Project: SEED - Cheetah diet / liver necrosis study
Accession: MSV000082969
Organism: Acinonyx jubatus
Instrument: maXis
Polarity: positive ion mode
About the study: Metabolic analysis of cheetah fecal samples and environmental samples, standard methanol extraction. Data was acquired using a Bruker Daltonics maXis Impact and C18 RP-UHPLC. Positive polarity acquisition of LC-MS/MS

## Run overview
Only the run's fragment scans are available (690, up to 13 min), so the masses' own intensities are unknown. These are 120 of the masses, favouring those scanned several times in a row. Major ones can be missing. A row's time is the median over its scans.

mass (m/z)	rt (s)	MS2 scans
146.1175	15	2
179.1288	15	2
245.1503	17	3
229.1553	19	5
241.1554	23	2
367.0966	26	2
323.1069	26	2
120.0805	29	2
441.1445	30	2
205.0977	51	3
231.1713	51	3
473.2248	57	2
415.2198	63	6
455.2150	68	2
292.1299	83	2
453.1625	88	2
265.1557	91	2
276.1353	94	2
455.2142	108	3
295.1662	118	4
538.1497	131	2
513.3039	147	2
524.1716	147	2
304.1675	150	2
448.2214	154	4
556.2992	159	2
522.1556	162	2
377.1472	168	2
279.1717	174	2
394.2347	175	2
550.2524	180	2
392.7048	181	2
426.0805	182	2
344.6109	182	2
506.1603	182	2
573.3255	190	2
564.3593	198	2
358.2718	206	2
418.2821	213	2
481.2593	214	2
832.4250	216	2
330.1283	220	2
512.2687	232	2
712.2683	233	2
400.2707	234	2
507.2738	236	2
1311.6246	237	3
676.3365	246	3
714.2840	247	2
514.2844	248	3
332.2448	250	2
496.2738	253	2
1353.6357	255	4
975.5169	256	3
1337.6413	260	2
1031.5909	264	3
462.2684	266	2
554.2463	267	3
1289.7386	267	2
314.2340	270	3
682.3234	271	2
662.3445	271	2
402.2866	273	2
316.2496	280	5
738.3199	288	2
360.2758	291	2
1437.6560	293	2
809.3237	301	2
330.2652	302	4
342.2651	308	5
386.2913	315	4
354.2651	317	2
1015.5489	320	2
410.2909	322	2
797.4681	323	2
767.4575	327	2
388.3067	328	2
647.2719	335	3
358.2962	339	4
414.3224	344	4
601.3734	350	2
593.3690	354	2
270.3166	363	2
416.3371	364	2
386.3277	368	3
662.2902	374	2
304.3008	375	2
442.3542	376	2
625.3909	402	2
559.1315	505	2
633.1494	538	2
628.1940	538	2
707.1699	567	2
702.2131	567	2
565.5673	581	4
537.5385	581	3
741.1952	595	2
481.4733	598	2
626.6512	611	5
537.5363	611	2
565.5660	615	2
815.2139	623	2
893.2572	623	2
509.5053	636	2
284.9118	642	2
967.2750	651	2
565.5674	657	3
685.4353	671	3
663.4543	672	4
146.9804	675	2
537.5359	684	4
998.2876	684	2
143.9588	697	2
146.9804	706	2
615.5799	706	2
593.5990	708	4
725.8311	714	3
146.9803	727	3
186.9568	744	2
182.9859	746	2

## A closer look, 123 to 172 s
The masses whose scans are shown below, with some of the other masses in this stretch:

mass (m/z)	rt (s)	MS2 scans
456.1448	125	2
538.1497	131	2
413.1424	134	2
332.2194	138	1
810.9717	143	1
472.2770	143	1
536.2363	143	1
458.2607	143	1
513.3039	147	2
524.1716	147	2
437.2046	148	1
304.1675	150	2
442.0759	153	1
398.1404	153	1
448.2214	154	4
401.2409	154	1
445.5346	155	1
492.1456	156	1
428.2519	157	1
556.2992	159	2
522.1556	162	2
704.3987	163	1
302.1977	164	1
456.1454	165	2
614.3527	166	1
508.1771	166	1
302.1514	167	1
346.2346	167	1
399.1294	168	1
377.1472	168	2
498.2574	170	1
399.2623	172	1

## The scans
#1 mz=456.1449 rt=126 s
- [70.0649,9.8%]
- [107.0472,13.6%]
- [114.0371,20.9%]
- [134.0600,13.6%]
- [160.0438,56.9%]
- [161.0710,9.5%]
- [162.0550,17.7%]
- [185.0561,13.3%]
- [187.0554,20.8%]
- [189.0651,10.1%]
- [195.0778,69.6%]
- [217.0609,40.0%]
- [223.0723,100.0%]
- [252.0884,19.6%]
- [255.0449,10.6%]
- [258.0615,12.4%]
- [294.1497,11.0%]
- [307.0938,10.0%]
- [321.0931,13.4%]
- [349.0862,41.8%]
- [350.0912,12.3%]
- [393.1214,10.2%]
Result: Formula candidates: C19H26N3O8S+ 0.25. Low-mass fragments fit 70.0649 C4H8N+.

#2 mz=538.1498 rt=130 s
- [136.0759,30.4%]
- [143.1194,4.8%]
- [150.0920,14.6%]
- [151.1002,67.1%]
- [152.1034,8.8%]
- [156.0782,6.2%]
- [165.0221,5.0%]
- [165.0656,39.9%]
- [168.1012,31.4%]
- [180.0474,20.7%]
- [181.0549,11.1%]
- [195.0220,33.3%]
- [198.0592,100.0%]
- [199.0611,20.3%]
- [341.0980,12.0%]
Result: Ion formula probably C23H28N3O10S+.
Peak assignments:
- m/z 198.0592 C9H12NO2S+
- m/z 181.0549 C9H11NOS+•
- m/z 180.0474 C9H10NOS+
- m/z 168.1012 C9H14NO2+
- m/z 165.0656 C8H9N2O2+
- m/z 165.0221 C5H9O4S+
- m/z 151.1002 C9H13NO+•
- m/z 150.0920 C9H12NO+
- m/z 136.0759 C8H10NO+

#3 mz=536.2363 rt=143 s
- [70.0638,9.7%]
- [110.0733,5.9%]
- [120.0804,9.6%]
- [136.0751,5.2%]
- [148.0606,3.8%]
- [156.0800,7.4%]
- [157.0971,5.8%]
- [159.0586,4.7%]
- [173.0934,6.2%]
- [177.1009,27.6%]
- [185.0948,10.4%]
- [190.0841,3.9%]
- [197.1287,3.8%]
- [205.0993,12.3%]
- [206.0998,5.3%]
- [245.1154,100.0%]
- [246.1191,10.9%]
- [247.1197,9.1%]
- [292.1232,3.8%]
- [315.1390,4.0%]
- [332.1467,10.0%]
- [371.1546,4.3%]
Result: Likely formula C24H33N5O9 ([M+H]+, ion C24H34N5O9+).
Peak assignments:
- m/z 371.1546 C15H23N4O7+
- m/z 332.1467 C13H22N3O7+
- m/z 245.1154 C13H15N3O2+•
- m/z 185.0948 C11H11N3+•
- m/z 173.0934 C7H13N2O3+
- m/z 157.0971 C7H13N2O2+
- m/z 156.0800 C11H10N+
- m/z 136.0751 C8H10NO+
- m/z 120.0804 C8H10N+
Ranked candidates for C24H33N5O9 [M+H]+:
- NCC(=O)NC(Cc1ccccc1)C(=O)NC(CO)C(=O)N1CCCC1C(=O)NC(CCC(=O)O)C(=O)O (in silico): 0.22
- none of these: 0.78

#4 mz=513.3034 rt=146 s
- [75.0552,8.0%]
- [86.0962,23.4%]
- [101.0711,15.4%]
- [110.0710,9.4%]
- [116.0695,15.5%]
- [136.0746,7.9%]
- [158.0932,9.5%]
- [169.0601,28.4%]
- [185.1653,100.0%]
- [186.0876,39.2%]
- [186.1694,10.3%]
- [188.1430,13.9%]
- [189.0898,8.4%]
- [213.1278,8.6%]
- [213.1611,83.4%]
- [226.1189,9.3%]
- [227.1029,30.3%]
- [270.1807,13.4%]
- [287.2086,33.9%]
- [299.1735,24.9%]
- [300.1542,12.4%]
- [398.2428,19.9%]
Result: Likely formula C23H40N6O7 ([M+H]+, ion C23H41N6O7+).
Peak assignments:
- m/z 287.2086 C13H27N4O3+
- m/z 270.1807 C13H24N3O3+
- m/z 226.1189 C10H16N3O3+
- m/z 213.1611 C11H21N2O2+
- m/z 213.1278 C15H17O+
- m/z 188.1430 C13H18N+
- m/z 186.0876 C7H12N3O3+
- m/z 185.1653 C10H21N2O+
- m/z 169.0601 C7H9N2O3+
- m/z 158.0932 C6H12N3O2+
- m/z 110.0710 C5H8N3+
- m/z 101.0711 C4H9N2O+
- m/z 86.0962 C5H12N+
- m/z 75.0552 C2H7N2O+

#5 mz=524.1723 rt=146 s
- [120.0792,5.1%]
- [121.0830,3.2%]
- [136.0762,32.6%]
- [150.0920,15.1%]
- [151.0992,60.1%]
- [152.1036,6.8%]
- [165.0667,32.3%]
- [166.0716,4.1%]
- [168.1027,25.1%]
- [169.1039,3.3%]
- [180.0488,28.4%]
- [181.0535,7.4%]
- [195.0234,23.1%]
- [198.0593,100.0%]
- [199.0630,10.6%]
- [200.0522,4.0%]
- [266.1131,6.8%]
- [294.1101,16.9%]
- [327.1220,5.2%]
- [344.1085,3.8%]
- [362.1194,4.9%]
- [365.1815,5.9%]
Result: Ion formula probably C23H30N3O9S+.
Peak assignments:
- m/z 266.1131 C12H16N3O4+
- m/z 198.0593 C9H12NO2S+
- m/z 180.0488 C9H10NOS+
- m/z 168.1027 C9H14NO2+
- m/z 165.0667 C8H9N2O2+
- m/z 151.0992 C9H13NO+•
- m/z 150.0920 C9H12NO+
- m/z 136.0762 C8H10NO+

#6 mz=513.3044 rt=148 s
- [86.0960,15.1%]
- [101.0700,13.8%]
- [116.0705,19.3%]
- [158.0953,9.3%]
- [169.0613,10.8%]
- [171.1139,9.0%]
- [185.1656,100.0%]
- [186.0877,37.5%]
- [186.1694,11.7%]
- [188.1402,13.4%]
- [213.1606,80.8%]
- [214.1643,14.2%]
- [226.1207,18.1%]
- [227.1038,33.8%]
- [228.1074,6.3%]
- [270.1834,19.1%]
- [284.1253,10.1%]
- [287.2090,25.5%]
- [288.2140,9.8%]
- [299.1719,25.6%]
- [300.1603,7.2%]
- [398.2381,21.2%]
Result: Likely formula C23H40N6O7 ([M+H]+, ion C23H41N6O7+).
Peak assignments:
- m/z 398.2381 C18H32N5O5+
- m/z 299.1719 C13H23N4O4+
- m/z 287.2090 C13H27N4O3+
- m/z 284.1253 C12H18N3O5+
- m/z 213.1606 C11H21N2O2+
- m/z 188.1402 C8H18N3O2+
- m/z 186.0877 C7H12N3O3+
- m/z 185.1656 C10H21N2O+
- m/z 171.1139 C8H15N2O2+
- m/z 169.0613 C7H9N2O3+
- m/z 116.0705 C5H10NO2+
- m/z 86.0960 C5H12N+

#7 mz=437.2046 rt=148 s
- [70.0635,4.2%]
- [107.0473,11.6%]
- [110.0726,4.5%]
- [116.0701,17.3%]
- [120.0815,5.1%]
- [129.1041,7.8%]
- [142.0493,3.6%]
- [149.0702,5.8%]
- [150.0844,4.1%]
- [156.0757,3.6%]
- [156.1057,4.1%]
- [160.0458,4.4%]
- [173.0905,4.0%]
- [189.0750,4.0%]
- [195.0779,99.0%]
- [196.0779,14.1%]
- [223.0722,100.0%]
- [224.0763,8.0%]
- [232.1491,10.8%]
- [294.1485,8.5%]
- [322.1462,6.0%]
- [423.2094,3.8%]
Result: Ion formula probably C20H29N4O7+.
Peak assignments:
- m/z 294.1485 C19H20NO2+
- m/z 223.0722 C10H11N2O4+
- m/z 195.0779 C9H11N2O3+
- m/z 149.0702 C8H9N2O+
- m/z 120.0815 C8H10N+
- m/z 116.0701 C5H10NO2+
- m/z 107.0473 C5H5N3+•

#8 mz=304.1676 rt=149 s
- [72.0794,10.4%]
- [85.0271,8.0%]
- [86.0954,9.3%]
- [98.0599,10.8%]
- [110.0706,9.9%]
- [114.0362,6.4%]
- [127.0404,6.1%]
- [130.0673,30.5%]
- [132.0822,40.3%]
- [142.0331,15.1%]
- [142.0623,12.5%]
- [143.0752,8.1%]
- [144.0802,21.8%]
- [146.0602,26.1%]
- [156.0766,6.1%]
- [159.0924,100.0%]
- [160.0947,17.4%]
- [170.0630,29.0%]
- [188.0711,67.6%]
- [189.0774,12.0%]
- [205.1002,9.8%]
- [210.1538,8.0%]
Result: Tentatively Val-trp, CC(C)C(N)C(=O)NC(Cc1c[nH]c2ccccc12)C(=O)O or a related isomer (C16H21N3O3, [M+H]+). Class: Carboxylic acids and derivatives.
Peak assignments:
- m/z 188.0711 C11H10NO2+
- m/z 159.0924 C10H11N2+
- m/z 156.0766 C6H10N3O2+
- m/z 146.0602 C9H8NO+
- m/z 144.0802 C10H10N+
- m/z 110.0706 C5H8N3+
- m/z 98.0599 C5H8NO+

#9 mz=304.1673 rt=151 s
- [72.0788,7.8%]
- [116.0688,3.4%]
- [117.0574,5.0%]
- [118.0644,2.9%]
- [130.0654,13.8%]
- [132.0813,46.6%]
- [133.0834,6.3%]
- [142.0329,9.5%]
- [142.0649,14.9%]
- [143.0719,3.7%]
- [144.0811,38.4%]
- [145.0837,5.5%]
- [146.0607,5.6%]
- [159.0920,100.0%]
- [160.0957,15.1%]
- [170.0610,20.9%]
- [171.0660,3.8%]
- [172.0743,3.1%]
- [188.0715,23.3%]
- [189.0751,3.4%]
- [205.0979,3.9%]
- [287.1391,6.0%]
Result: [M+H]+ of C16H21N3O3; probably tryptophylvaline, CC(C)C(NC(=O)C(N)Cc1c[nH]c2ccccc12)C(=O)O or a near isomer.
Peak assignments:
- m/z 287.1391 C16H19N2O3+ (NH3 lost)
- m/z 188.0715 C11H10NO2+
- m/z 170.0610 C11H8NO+
- m/z 159.0920 C10H11N2+
- m/z 146.0607 C9H8NO+
- m/z 144.0811 C10H10N+
- m/z 142.0649 C10H8N+
- m/z 132.0813 C9H10N+
- m/z 130.0654 C9H8N+

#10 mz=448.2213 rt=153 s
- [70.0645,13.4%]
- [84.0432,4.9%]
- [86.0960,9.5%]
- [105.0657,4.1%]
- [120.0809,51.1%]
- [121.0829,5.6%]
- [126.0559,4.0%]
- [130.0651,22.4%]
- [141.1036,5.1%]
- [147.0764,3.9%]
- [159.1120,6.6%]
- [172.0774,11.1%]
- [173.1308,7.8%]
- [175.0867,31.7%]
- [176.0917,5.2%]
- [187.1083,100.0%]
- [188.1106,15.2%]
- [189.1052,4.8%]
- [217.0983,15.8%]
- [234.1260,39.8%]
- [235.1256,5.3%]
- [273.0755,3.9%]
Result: Low-mass fragments fit 130.0651 C9H8N+, 120.0809 C8H10N+, 86.0960 C5H12N+, 70.0645 C4H8N+. Often a marker: 130.0651 (indole methylene), 120.0809 (phenylalanine immonium); isomers are possible.

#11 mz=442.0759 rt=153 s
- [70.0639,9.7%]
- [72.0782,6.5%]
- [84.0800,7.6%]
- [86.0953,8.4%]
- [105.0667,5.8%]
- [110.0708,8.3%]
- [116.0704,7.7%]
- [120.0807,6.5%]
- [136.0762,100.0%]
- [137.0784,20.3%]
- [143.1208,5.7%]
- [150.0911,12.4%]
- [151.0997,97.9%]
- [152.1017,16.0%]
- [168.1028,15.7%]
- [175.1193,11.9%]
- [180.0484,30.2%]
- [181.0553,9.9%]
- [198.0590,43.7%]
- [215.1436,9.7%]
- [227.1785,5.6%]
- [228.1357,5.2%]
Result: Low-mass fragments fit 136.0762 C8H10NO+, 120.0807 C8H10N+, 116.0704 C5H10NO2+, 110.0708 C5H8N3+, 84.0800 C5H10N+. Often a marker: 136.0762 (tyrosine immonium); isomers are possible.

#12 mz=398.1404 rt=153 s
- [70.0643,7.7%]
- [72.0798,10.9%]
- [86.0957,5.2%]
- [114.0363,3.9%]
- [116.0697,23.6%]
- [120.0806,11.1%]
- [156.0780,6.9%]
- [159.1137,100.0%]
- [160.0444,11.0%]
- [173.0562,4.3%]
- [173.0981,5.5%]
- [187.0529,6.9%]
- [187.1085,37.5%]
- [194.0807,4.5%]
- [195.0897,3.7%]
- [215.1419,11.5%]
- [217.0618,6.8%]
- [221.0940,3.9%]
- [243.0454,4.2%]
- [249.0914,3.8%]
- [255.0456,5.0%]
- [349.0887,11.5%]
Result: Low-mass fragments fit 120.0806 C8H10N+, 116.0697 C5H10NO2+, 86.0957 C5H12N+, 72.0798 C4H10N+, 70.0643 C4H8N+.

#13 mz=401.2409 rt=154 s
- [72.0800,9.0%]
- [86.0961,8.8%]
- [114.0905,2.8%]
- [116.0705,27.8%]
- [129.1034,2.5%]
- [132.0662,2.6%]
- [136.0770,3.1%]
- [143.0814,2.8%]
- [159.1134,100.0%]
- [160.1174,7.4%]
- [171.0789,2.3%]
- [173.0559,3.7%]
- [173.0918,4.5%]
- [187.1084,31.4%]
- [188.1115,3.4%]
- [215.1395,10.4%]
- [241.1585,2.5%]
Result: Likely formula C18H32N4O6 ([M+H]+, ion C18H33N4O6+).
Peak assignments:
- m/z 215.1395 C10H19N2O3+
- m/z 187.1084 C8H15N2O3+
- m/z 173.0918 C7H13N2O3+
- m/z 159.1134 C7H15N2O2+
- m/z 116.0705 C5H10NO2+
- m/z 86.0961 C5H12N+
- m/z 72.0800 C4H10N+

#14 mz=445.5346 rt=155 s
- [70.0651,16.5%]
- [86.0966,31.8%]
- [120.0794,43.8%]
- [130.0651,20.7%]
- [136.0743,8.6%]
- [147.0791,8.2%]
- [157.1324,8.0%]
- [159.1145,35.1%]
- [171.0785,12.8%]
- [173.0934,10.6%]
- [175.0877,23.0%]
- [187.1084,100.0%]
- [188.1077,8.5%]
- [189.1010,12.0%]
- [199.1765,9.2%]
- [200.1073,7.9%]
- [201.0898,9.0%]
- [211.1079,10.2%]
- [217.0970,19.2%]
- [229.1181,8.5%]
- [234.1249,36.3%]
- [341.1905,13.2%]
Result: Low-mass fragments fit 130.0651 C9H8N+, 86.0966 C5H12N+, 70.0651 C4H8N+. Often a marker: 130.0651 (indole methylene), 86.0966 (leucine or isoleucine immonium), 70.0651 (proline immonium); isomers are possible.

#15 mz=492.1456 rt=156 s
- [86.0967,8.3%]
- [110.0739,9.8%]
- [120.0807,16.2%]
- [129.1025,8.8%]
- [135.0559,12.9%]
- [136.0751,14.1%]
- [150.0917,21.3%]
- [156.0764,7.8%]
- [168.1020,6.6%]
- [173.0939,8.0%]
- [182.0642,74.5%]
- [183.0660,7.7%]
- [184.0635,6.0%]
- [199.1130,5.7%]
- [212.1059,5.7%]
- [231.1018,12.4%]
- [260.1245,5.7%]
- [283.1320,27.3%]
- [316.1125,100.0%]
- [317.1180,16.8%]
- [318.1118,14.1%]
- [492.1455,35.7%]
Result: Ion formula probably C22H26N3O8S+.
Peak assignments:
- m/z 492.1455 precursor
- m/z 316.1125 C16H18N3O2S+
- m/z 260.1245 C10H18N3O5+
- m/z 231.1018 C14H15O3+
- m/z 199.1130 C14H15O+
- m/z 184.0635 C5H14NO4S+
- m/z 182.0642 C9H12NOS+
- m/z 168.1020 C9H14NO2+
- m/z 156.0764 C6H10N3O2+
- m/z 150.0917 C9H12NO+
- m/z 136.0751 C8H10NO+
- m/z 135.0559 C7H7N2O+
- m/z 129.1025 C6H13N2O+
- m/z 120.0807 C8H10N+
- m/z 86.0967 C5H12N+
Ranked candidates for C22H25N3O8S [M+H]+:
- COc1c(C)cnc(CSc2nc3ccc(OC4OC(C(=O)O)C(O)C(O)C4O)cc3[nH]2)c1C (in silico): 0.17
- none of these: 0.83

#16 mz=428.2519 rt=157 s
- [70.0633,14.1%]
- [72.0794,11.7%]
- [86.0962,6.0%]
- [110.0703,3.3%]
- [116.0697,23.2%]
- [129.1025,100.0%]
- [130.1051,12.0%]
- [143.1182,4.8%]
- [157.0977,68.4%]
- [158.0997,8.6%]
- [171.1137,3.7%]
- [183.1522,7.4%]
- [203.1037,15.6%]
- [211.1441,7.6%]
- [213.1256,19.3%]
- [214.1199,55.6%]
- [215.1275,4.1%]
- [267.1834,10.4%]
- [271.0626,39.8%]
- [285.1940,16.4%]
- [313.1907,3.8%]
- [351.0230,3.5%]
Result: Tentatively CC(C)C(NC(=O)CN)C(=O)NCC(=O)NC(C(=O)N1CCCC1C(=O)O)C(C)C or a related isomer (C19H33N5O6, [M+H]+). Class: Polypeptides.
Peak assignments:
- m/z 213.1256 C13H15N3+•
- m/z 211.1441 C11H19N2O2+
- m/z 203.1037 C8H15N2O4+
- m/z 157.0977 C7H13N2O2+
- m/z 143.1182 C7H15N2O+
- m/z 129.1025 C6H13N2O+
- m/z 86.0962 C5H12N+

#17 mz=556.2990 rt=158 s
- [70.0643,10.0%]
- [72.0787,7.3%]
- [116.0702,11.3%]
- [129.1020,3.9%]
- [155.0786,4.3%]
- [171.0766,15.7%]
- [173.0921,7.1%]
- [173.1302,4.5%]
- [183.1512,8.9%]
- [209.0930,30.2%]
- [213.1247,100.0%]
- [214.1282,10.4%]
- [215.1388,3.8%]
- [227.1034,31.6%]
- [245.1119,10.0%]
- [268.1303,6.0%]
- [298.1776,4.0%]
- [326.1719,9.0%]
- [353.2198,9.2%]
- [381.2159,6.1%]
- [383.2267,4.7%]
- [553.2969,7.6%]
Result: Ion formula probably C25H42N5O9+.
Peak assignments:
- m/z 353.2198 C17H29N4O4+
- m/z 326.1719 C15H24N3O5+
- m/z 298.1776 C14H24N3O4+
- m/z 268.1303 C12H18N3O4+
- m/z 227.1034 C10H15N2O4+
- m/z 213.1247 C10H17N2O3+
- m/z 209.0930 C10H13N2O3+
- m/z 173.0921 C7H13N2O3+
- m/z 171.0766 C7H11N2O3+
- m/z 116.0702 C5H10NO2+
- m/z 70.0643 C4H8N+

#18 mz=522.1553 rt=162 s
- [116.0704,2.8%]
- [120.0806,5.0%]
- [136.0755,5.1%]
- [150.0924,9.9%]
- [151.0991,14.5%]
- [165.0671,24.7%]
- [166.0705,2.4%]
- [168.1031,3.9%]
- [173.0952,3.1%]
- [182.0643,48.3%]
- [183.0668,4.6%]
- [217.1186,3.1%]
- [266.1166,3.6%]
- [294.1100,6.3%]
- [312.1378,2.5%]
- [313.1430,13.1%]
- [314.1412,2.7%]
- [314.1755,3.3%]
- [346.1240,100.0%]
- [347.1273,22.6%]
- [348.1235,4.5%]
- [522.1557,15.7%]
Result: Likely formula C23H27N3O9S ([M+H]+, ion C23H28N3O9S+). Class: Organooxygen compounds.
Peak assignments:
- m/z 522.1557 precursor
- m/z 182.0643 C9H12NOS+
- m/z 165.0671 C8H9N2O2+
- m/z 151.0991 C9H13NO+•
- m/z 150.0924 C9H12NO+
- m/z 136.0755 C8H10NO+
- m/z 120.0806 C8H10N+

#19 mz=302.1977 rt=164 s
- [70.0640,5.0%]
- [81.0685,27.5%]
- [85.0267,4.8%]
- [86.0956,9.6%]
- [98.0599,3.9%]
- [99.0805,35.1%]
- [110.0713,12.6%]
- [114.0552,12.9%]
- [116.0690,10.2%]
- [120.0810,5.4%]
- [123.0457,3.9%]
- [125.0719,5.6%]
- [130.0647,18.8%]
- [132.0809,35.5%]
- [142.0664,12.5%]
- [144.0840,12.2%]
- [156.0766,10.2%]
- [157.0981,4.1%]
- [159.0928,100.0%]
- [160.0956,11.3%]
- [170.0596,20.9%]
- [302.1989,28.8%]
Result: Low-mass fragments fit 125.0719 C6H9N2O+, 114.0552 C5H8NO2+, 86.0956 C5H12N+.

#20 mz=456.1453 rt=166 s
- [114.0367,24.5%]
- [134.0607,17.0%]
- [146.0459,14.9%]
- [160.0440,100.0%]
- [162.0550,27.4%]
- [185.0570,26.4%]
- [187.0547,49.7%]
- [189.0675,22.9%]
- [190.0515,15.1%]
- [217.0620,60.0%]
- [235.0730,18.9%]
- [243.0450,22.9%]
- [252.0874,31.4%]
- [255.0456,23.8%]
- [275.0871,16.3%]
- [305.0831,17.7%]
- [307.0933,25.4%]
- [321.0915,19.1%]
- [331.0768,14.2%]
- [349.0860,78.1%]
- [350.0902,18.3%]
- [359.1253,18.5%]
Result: Ion formula probably C19H26N3O8S+.
Peak assignments:
- m/z 349.0860 C16H17N2O5S+
- m/z 331.0768 C16H15N2O4S+
- m/z 321.0915 C15H17N2O4S+
- m/z 307.0933 C14H15N2O6+
- m/z 275.0871 C10H15N2O7+
- m/z 252.0874 C12H14NO5+
- m/z 235.0730 C11H11N2O4+
- m/z 217.0620 C11H9N2O3+
- m/z 185.0570 C7H9N2O4+
- m/z 162.0550 C9H8NO2+
- m/z 146.0459 C5H8NO4+
- m/z 134.0607 C8H8NO+
- m/z 114.0367 C5H8NS+

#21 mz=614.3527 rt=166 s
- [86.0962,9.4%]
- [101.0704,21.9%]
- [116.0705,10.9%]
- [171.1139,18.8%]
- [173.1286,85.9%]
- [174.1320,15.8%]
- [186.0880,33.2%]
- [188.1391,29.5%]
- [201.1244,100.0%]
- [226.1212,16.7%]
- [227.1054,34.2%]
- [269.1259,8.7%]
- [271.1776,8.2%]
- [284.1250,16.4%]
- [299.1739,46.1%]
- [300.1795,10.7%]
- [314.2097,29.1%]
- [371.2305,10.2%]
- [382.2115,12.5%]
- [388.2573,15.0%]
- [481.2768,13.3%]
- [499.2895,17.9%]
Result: Likely formula C27H47N7O9 ([M+H]+, ion C27H48N7O9+). Class: Carboxylic acids and derivatives.
Peak assignments:
- m/z 382.2115 C19H30N2O6+•
- m/z 371.2305 C17H31N4O5+
- m/z 271.1776 C12H23N4O3+
- m/z 201.1244 C9H17N2O3+
- m/z 188.1391 C8H18N3O2+
- m/z 186.0880 C7H12N3O3+
- m/z 173.1286 C8H17N2O2+
- m/z 171.1139 C8H15N2O2+
- m/z 116.0705 C5H10NO2+
- m/z 101.0704 C4H9N2O+
- m/z 86.0962 C5H12N+

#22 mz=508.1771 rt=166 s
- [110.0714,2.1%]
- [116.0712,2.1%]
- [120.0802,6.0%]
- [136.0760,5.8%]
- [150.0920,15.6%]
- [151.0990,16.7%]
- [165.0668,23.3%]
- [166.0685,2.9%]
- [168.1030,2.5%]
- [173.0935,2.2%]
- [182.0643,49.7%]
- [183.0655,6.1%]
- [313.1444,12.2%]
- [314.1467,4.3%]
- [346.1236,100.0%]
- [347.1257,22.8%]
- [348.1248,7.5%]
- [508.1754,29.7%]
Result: Ion formula probably C23H30N3O8S+.
Peak assignments:
- m/z 508.1754 precursor
- m/z 182.0643 C9H12NOS+
- m/z 165.0668 C8H9N2O2+
- m/z 151.0990 C9H13NO+•
- m/z 150.0920 C9H12NO+
- m/z 136.0760 C8H10NO+
- m/z 120.0802 C8H10N+
Ranked candidates for C23H29N3O8S [M+H]+:
- COc1cc2[nH]c(SCc3ncc(C)c(OC)c3C)nc2cc1OC1OC(CO)C(O)C(O)C1O (in silico): 0.11
- none of these: 0.89

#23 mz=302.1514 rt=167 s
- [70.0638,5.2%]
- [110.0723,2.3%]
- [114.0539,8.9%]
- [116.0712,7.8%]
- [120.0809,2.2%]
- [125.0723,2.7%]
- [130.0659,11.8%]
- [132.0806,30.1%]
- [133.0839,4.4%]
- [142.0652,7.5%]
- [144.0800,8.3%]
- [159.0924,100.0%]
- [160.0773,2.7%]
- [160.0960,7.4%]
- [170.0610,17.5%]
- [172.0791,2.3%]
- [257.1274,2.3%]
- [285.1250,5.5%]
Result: [M+H]+ of C16H19N3O3. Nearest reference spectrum trp-pro, [nH]1cc(CC(N)C(=O)N2CCCC2C(=O)O)c2ccccc12; the fit is partial, so an isomer is as likely.
Peak assignments:
- m/z 285.1250 C16H17N2O3+ (NH3 lost)
- m/z 257.1274 C15H17N2O2+ (CH3NO lost)
- m/z 170.0610 C11H8NO+
- m/z 159.0924 C10H11N2+
- m/z 144.0800 C10H10N+
- m/z 132.0806 C9H10N+

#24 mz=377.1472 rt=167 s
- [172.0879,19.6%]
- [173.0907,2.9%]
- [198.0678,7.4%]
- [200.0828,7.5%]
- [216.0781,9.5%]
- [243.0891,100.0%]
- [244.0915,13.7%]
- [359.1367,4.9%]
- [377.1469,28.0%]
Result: Riboflavin, C17H20N4O6, [M+H]+, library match (level 2). SMILES Cc1cc2nc3c(=O)[nH]c(=O)nc-3n(CC(O)C(O)C(O)CO)c2cc1C Isomers are not excluded. (Organoheterocyclic compounds / Pteridines and derivatives).
Peak assignments:
- m/z 377.1469 precursor
- m/z 359.1367 C17H19N4O5+ (H2O lost)
- m/z 200.0828 C11H10N3O+
- m/z 172.0879 C10H10N3+

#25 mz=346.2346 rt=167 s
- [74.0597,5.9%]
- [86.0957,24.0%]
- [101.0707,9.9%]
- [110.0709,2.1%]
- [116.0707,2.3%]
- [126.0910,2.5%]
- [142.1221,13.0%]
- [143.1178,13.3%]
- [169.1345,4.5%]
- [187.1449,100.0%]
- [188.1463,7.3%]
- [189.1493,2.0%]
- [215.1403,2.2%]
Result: Likely formula C16H31N3O5 ([M+H]+, ion C16H32N3O5+).
Peak assignments:
- m/z 187.1449 C9H19N2O2+
- m/z 169.1345 C9H17N2O+
- m/z 143.1178 C7H15N2O+
- m/z 142.1221 C8H16NO+
- m/z 101.0707 C4H9N2O+
- m/z 86.0957 C5H12N+
- m/z 74.0597 C3H8NO+
Ranked candidates for C16H31N3O5 [M+H]+:
- Thr-Ile-Leu, CCC(C)C(NC(=O)C(N)C(C)O)C(=O)NC(CC(C)C)C(=O)O: 0.10
- Thr-Ile-Ile, CCC(C)C(NC(=O)C(NC(=O)C(N)C(C)O)C(C)CC)C(=O)O: 0.08
- Thr-Leu-Ile, CCC(C)C(NC(=O)C(CC(C)C)NC(=O)C(N)C(C)O)C(=O)O: 0.05
- Thr-Leu-Leu, CC(C)CC(NC(=O)C(CC(C)C)NC(=O)C(N)C(C)O)C(=O)O: 0.04
- none of these: 0.73

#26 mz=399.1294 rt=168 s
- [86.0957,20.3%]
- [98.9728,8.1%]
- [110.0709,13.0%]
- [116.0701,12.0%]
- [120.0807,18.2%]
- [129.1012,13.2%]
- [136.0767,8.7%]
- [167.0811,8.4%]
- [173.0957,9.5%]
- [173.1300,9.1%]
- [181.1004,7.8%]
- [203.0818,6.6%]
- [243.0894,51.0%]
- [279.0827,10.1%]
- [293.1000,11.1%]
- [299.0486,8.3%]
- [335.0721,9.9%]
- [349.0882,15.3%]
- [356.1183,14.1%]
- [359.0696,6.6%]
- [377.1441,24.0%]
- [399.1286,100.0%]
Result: Elutes with scan 24, and together they fit one molecule, C17H20N4O6, as [M+H]+ there and [M+Na]+ here. Tentatively Riboflavin, Cc1cc2nc3c(=O)[nH]c(=O)nc-3n(CC(O)C(O)C(O)CO)c2cc1C (C17H20N4O6, [M+Na]+). Class: Pteridines and derivatives.
Peak assignments:
- m/z 399.1286 precursor
- m/z 203.0818 C11H11N2O2+
- m/z 181.1004 C14H13+
- m/z 173.0957 C12H13O+
- m/z 167.0811 C8H11N2O2+
- m/z 136.0767 C8H10NO+
- m/z 120.0807 C8H10N+
- m/z 116.0701 C5H10NO2+
- m/z 110.0709 C5H8N3+
- m/z 86.0957 C5H12N+
Ranked candidates for C17H20N4O6 [M+Na]+:
- Riboflavin, Cc1cc2nc3c(=O)[nH]c(=O)nc-3n(CC(O)C(O)C(O)CO)c2cc1C: 0.56
- none of these: 0.44

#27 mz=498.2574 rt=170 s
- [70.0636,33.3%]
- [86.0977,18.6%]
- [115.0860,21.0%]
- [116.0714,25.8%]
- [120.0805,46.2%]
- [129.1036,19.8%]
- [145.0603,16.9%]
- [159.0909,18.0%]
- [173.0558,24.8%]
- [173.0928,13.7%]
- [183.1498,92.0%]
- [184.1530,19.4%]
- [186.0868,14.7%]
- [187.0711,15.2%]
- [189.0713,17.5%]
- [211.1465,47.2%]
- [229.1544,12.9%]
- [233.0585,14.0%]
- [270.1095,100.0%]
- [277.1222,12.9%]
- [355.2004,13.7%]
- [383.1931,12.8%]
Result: Low-mass fragments fit 145.0603 C5H9N2O3+, 120.0805 C8H10N+, 116.0714 C5H10NO2+, 115.0860 C5H11N2O+. Often a marker: 120.0805 (phenylalanine immonium); isomers are possible.

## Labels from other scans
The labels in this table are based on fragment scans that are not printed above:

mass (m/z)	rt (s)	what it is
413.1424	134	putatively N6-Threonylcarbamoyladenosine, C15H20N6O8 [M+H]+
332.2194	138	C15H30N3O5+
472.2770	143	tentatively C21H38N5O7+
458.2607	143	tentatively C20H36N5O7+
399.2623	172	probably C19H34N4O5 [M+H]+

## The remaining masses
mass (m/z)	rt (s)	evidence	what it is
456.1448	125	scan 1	unassigned
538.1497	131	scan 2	tentatively C23H28N3O10S+
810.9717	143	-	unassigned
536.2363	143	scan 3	probably C24H33N5O9 [M+H]+
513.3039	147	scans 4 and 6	probably C23H40N6O7 [M+H]+
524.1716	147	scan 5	tentatively C23H30N3O9S+
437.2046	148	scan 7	tentatively C20H29N4O7+
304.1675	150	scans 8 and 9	likely tryptophylvaline or an isomer, C16H21N3O3 [M+H]+
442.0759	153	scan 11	unassigned
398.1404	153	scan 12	unassigned
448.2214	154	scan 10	unassigned
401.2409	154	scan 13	probably C18H32N4O6 [M+H]+
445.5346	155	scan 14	unassigned
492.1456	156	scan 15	tentatively C22H26N3O8S+
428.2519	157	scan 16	tentatively CC(C)C(NC(=O)CN)C(=O)NCC(=O)NC(C(=O)N1CCCC1C(=O)O)C(C)C or an isomer, C19H33N5O6 [M+H]+
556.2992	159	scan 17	tentatively C25H42N5O9+
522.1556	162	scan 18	probably C23H27N3O9S [M+H]+
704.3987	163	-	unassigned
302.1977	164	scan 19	unassigned
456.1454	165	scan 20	tentatively C19H26N3O8S+
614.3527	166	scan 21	probably C27H47N7O9 [M+H]+
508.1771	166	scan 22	tentatively C23H30N3O8S+
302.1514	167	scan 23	tentatively trp-pro or an isomer, C16H19N3O3 [M+H]+
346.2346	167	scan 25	probably C16H31N3O5 [M+H]+
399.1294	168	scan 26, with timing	probably [M+Na]+ of the molecule that gives 377.1472 (putatively Riboflavin)
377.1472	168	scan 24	putatively Riboflavin, C17H20N4O6 [M+H]+
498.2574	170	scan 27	unassigned

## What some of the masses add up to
- At 168 s, 2 masses probably come from one molecule, putatively Riboflavin (C17H20N4O6): 377.1472 [M+H]+ and 399.1294 [M+Na]+.